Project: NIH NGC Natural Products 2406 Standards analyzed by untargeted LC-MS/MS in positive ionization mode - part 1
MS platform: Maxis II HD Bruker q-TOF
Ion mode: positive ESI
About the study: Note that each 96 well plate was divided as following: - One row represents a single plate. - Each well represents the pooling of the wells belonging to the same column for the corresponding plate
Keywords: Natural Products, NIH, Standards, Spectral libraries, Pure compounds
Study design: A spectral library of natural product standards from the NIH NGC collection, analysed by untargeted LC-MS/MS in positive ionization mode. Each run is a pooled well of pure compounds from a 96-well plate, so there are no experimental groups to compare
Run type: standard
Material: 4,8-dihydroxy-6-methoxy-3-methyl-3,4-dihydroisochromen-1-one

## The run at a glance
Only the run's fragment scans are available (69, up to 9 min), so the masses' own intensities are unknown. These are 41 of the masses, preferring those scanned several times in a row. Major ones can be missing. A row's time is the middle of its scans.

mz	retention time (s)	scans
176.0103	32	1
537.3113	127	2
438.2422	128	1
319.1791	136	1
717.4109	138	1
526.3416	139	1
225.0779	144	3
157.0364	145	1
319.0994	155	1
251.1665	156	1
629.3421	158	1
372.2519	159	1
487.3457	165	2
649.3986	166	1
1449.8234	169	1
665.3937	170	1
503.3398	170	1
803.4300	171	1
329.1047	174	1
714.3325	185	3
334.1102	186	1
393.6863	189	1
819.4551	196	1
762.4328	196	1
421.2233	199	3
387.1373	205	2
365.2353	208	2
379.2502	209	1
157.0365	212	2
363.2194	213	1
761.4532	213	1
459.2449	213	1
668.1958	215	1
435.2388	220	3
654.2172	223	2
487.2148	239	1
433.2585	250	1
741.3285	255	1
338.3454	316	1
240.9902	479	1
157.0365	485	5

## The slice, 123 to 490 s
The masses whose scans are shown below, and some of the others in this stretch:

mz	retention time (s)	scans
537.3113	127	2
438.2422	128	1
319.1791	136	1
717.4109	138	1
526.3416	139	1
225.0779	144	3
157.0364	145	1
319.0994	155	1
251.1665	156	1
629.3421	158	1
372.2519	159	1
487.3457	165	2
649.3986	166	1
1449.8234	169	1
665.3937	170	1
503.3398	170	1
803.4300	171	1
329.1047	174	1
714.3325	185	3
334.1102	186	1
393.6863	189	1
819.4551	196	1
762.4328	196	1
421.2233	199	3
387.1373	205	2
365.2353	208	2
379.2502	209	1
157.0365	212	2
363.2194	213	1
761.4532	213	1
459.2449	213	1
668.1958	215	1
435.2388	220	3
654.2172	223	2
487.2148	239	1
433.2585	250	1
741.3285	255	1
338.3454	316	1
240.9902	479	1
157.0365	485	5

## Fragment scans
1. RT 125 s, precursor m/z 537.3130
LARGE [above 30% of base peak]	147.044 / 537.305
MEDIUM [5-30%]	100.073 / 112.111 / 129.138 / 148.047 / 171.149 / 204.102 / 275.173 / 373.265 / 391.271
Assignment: Peaks explained: 204.102 C12H14NO2+, 171.149 C9H19N2O+, 147.044 C9H7O2+, 129.138 C7H17N2+. Likely formula C30H40N4O5 ([M+H]+, ion C30H41N4O5+). (p = 0.96)

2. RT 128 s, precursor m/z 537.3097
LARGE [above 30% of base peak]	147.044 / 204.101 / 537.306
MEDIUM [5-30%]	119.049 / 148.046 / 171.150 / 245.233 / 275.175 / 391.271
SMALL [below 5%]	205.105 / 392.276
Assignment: Peaks explained: 204.101 C12H14NO2+, 147.044 C9H7O2+, 119.049 C8H7O+. Likely formula C30H40N4O5 ([M+H]+, ion C30H41N4O5+). (p = 0.98)

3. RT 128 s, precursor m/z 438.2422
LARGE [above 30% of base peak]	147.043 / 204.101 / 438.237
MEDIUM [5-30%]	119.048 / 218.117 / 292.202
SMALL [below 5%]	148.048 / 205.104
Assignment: Tentatively Dicoumaroyl Spermidine, O=C(C=Cc1ccc(O)cc1)NCCCCNCCCNC(=O)C=Cc1ccc(O)cc1 (C25H31N3O4, [M+H]+). (p = 0.67). Likely class: Benzene and substituted derivatives. A better scan would help confirm this.
Possible structures for C25H31N3O4 [M+H]+ (probability): 0.67 Dicoumaroyl Spermidine, O=C(C=Cc1ccc(O)cc1)NCCCCNCCCNC(=O)C=Cc1ccc(O)cc1; 0.05 O=C1CC(c2ccc(O)cc2)NCCCN(C(=O)C=Cc2ccc(O)cc2)CCCCN1; 0.28 other

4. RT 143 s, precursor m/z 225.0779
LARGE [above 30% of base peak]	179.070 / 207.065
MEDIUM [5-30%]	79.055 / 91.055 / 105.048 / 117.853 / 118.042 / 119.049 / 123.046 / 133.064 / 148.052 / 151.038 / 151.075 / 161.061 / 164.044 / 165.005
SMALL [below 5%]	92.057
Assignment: Likely formula C11H12O5 ([M+H]+, ion C11H13O5+). (p = 0.94).
Possible structures for C11H12O5 [M+H]+ (probability): 0.20 COc1cc(O)c2c(c1)C(O)C(C)OC2=O; 0.80 other

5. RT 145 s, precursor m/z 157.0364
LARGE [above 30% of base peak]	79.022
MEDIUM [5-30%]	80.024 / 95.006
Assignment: Composition C4H13O2S2+; not identified further. (p = 0.97)

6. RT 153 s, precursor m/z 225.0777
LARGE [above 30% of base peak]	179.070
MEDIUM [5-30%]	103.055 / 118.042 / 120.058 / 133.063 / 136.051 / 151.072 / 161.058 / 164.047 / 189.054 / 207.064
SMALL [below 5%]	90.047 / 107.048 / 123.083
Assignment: Assigned product ions: 207.064 C11H11O4+, 189.054 C11H9O3+, 179.070 C10H11O3+, 103.055 C8H7+. Likely formula C11H12O5 ([M+H]+, ion C11H13O5+). (p = 0.81)

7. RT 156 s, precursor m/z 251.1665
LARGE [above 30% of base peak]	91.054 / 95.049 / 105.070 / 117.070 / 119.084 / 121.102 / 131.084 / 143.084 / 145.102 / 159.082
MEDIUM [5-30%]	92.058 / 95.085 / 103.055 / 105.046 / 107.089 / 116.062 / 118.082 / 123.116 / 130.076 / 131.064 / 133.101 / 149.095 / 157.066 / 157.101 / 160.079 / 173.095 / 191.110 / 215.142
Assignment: Assigned ions: 145.102 C11H13+, 121.102 C9H13+, 105.070 C8H9+, 91.054 C7H7+. Likely formula C15H22O3 ([M+H]+, ion C15H23O3+). (p = 0.73)

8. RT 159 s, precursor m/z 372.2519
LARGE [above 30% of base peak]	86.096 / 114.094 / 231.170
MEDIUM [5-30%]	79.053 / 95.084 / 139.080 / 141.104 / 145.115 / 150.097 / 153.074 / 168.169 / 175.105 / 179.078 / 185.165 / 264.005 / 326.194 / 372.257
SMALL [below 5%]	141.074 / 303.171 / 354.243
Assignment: Composition C21H35NNaO3+; not identified further. This ion alone may not settle the call. (p = 0.92)

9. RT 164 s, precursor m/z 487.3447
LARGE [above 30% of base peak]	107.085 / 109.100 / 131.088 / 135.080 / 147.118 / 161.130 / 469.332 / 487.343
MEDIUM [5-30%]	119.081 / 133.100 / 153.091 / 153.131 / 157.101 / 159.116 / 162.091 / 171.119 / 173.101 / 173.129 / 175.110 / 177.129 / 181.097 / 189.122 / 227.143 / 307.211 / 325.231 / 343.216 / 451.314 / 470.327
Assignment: Losses from the precursor: H2O to 469.332. Peaks explained: 469.332 C30H45O4+, 171.119 C13H15+, 147.118 C11H15+, 135.080 C9H11O+, 109.100 C8H13+, 107.085 C8H11+. Tentative composition C30H47O5+. (p = 0.82)

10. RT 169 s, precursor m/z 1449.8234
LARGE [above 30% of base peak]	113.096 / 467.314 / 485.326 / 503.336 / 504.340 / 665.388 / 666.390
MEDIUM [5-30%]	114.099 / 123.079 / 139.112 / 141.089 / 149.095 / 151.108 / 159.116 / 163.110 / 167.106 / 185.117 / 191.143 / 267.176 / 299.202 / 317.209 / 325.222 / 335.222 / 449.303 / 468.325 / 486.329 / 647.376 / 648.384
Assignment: Likely CC(=O)OC(C)(C)CCC(=O)C(C)(O)C1C(O)CC2(C)C3CC=C4C(CC(O)C(OC5OC(CO)C(O)C(O)C5O)C4(C)C)C3(C)C(=O)CC12C or a close isomer (C38H60O13, [2M+H]+). This ion alone may not settle the call. (p = 0.70)

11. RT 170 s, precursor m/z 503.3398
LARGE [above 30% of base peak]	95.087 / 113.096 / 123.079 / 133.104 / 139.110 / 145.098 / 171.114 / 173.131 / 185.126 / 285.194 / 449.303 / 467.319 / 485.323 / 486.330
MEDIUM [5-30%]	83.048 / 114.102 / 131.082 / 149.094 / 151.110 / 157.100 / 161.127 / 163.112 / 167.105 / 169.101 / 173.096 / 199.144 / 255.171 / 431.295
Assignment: Assigned product ions: 485.323 C30H45O5+, 467.319 C30H43O4+, 113.096 C7H13O+. Composition C30H47O6+; not identified further. (p = 0.94).
Possible structures for C30H48O7 [M+H-H2O]+ (probability): 0.10 Cucurbitacin IIb, CC(C)(O)CCC(=O)C(C)(O)C1C(O)CC2(C)C3CC=C4C(CC(O)C(O)C4(C)C)C3(C)C(=O)CC12C; 0.90 other

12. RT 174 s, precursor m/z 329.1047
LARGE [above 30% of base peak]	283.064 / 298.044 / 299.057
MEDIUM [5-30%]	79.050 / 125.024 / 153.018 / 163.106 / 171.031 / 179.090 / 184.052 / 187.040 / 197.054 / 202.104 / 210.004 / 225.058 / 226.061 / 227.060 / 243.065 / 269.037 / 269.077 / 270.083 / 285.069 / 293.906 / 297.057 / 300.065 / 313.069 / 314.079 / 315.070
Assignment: Losses from the precursor: C2H6O to 283.064. Likely formula C18H16O6 ([M+H]+, ion C18H17O6+). A better scan would help confirm this. (p = 0.74).
Possible structures for C18H16O6 [M+H]+ (probability): 0.25 7-Hydroxy-2',4',5'-trimethoxyisoflavone, COc1cc(OC)c(-c2coc3cc(O)ccc3c2=O)cc1OC; 0.75 other

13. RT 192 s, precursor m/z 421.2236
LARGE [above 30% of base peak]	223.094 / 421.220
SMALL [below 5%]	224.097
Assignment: Likely CCC(CC1CCC(C(C)C(=O)O)O1)OC(=O)C(C)C1CCC(CC(C)=O)O1 or a close isomer (C21H34O7, [M+Na]+). A better scan would help confirm this. (p = 0.71).
Possible structures for C21H34O7 [M+Na]+ (probability): 0.42 CCC(CC1CCC(C(C)C(=O)O)O1)OC(=O)C(C)C1CCC(CC(C)=O)O1; 0.58 other

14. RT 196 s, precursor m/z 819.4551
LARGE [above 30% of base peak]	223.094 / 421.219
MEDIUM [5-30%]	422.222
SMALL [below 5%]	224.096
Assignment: Elutes with scan 13, and together they fit one molecule, C21H34O7, as [M+Na]+ there and [2M+Na]+ here. Likely CCC(CC1CCC(C(C)C(=O)O)O1)OC(=O)C(C)C1CCC(CC(C)=O)O1 or a close isomer (C21H34O7, [2M+Na]+). This ion alone may not settle the call. (p = 0.71)

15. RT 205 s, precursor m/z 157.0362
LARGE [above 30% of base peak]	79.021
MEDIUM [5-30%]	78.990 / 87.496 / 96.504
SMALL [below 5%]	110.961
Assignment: Tentative composition C4H13O2S2+. A better scan would help confirm this. (p = 0.86)

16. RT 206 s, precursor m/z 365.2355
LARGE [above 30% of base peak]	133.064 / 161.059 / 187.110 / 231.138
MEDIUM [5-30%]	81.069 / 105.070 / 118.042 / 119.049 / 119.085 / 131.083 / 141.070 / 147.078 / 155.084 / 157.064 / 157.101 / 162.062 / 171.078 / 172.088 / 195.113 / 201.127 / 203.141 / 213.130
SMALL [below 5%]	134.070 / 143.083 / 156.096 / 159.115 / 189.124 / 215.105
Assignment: Assigned ions: 231.138 C15H19O2+, 161.059 C10H9O2+, 133.064 C9H9O+. Composition C21H33O5+; not identified further. (p = 0.99) Likely class: Naphthofurans.

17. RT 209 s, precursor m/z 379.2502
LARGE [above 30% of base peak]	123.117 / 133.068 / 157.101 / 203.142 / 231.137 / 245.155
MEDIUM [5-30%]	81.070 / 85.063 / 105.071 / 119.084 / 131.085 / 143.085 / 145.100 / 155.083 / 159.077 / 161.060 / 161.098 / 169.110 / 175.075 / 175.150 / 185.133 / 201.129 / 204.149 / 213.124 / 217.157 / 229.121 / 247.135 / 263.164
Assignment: Tentative composition C22H35O5+. A better scan would help confirm this. (p = 0.52).
Possible structures for C22H34O5 [M+H]+ (probability): 0.20 CC(=O)OCC1=CC(=O)CC2C1(C)CCC(C)C2(C)CCC(C)CC(=O)O; 0.80 other

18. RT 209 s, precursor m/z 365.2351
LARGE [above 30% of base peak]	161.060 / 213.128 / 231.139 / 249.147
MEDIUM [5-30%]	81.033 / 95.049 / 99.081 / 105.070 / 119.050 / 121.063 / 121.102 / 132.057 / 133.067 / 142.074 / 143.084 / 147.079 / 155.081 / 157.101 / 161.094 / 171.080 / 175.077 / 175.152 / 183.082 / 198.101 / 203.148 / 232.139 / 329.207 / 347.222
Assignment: Losses from the precursor: H2O to 347.222. Fragments: 249.147 C15H21O3+, 231.139 C15H19O2+, 175.077 C11H11O2+, 161.060 C10H9O2+, 143.084 C11H11+, 105.070 C8H9+. Tentative composition C21H33O5+. (p = 0.80)

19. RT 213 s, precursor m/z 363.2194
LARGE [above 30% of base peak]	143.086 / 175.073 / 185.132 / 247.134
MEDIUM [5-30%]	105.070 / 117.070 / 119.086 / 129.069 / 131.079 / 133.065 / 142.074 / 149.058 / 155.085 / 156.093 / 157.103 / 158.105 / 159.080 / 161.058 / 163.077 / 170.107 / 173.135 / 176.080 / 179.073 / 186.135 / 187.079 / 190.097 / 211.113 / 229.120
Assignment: Fragments: 247.134 C15H19O3+, 185.132 C14H17+, 143.086 C11H11+. Composition C21H31O5+; not identified further. (p = 0.98) Likely class: Prenol lipids.

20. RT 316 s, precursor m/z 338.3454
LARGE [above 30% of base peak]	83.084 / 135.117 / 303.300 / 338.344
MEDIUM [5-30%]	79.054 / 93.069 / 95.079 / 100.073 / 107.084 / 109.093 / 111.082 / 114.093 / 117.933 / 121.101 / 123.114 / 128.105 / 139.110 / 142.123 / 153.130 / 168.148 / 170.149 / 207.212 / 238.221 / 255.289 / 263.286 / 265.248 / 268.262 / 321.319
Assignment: Losses from the precursor: NH3 to 321.319. Tentative composition C22H44NO+. A better scan would help confirm this.

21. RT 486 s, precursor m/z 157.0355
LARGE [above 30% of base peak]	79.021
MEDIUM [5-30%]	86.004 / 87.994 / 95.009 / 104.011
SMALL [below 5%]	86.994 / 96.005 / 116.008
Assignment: Composition C4H13O2S2+; not identified further. (p = 0.97)

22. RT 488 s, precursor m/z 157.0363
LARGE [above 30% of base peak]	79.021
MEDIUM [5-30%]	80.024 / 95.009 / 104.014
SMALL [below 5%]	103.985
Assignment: Composition C4H13O2S2+; not identified further. (p = 0.97)

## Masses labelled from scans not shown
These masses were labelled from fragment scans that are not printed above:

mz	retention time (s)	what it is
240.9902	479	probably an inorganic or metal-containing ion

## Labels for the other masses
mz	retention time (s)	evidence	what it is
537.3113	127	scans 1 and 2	probably C30H40N4O5 [M+H]+
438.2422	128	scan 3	tentatively Dicoumaroyl Spermidine, C25H31N3O4 [M+H]+
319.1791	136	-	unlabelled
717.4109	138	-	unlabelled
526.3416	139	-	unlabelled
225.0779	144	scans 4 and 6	probably C11H12O5 [M+H]+
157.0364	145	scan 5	C4H13O2S2+
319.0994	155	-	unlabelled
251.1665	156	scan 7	probably C15H22O3 [M+H]+
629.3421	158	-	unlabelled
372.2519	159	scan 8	probably C21H35NNaO3+
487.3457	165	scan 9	tentatively C30H47O5+
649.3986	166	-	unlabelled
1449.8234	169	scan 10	likely CC(=O)OC(C)(C)CCC(=O)C(C)(O)C1C(O)CC2(C)C3CC=C4C(CC(O)C(OC5OC(CO)C(O)C(O)C5O)C4(C)C)C3(C)C(=O)CC12C or an isomer, C38H60O13 [2M+H]+
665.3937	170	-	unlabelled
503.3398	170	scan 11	C30H47O6+
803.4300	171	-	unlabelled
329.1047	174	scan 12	probably C18H16O6 [M+H]+
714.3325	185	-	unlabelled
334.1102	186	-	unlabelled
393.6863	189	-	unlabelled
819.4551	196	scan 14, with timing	probably [2M+Na]+ of the molecule that gives 421.2233 (C21H34O7)
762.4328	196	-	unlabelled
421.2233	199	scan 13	likely CCC(CC1CCC(C(C)C(=O)O)O1)OC(=O)C(C)C1CCC(CC(C)=O)O1 or an isomer, C21H34O7 [M+Na]+
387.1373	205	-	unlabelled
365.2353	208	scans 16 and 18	C21H33O5+
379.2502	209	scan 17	tentatively C22H35O5+
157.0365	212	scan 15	tentatively C4H13O2S2+
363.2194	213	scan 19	C21H31O5+
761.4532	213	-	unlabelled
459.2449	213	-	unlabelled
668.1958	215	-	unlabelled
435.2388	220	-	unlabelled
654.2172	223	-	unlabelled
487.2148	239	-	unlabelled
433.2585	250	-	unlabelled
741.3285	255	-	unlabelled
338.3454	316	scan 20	tentatively C22H44NO+
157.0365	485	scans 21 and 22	C4H13O2S2+

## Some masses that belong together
- At 199 s, 2 masses probably come from one molecule, likely CCC(CC1CCC(C(C)C(=O)O)O1)OC(=O)C(C)C1CCC(CC(C)=O)O1 or an isomer (C21H34O7): 421.2233 [M+Na]+ and 819.4551 [2M+Na]+.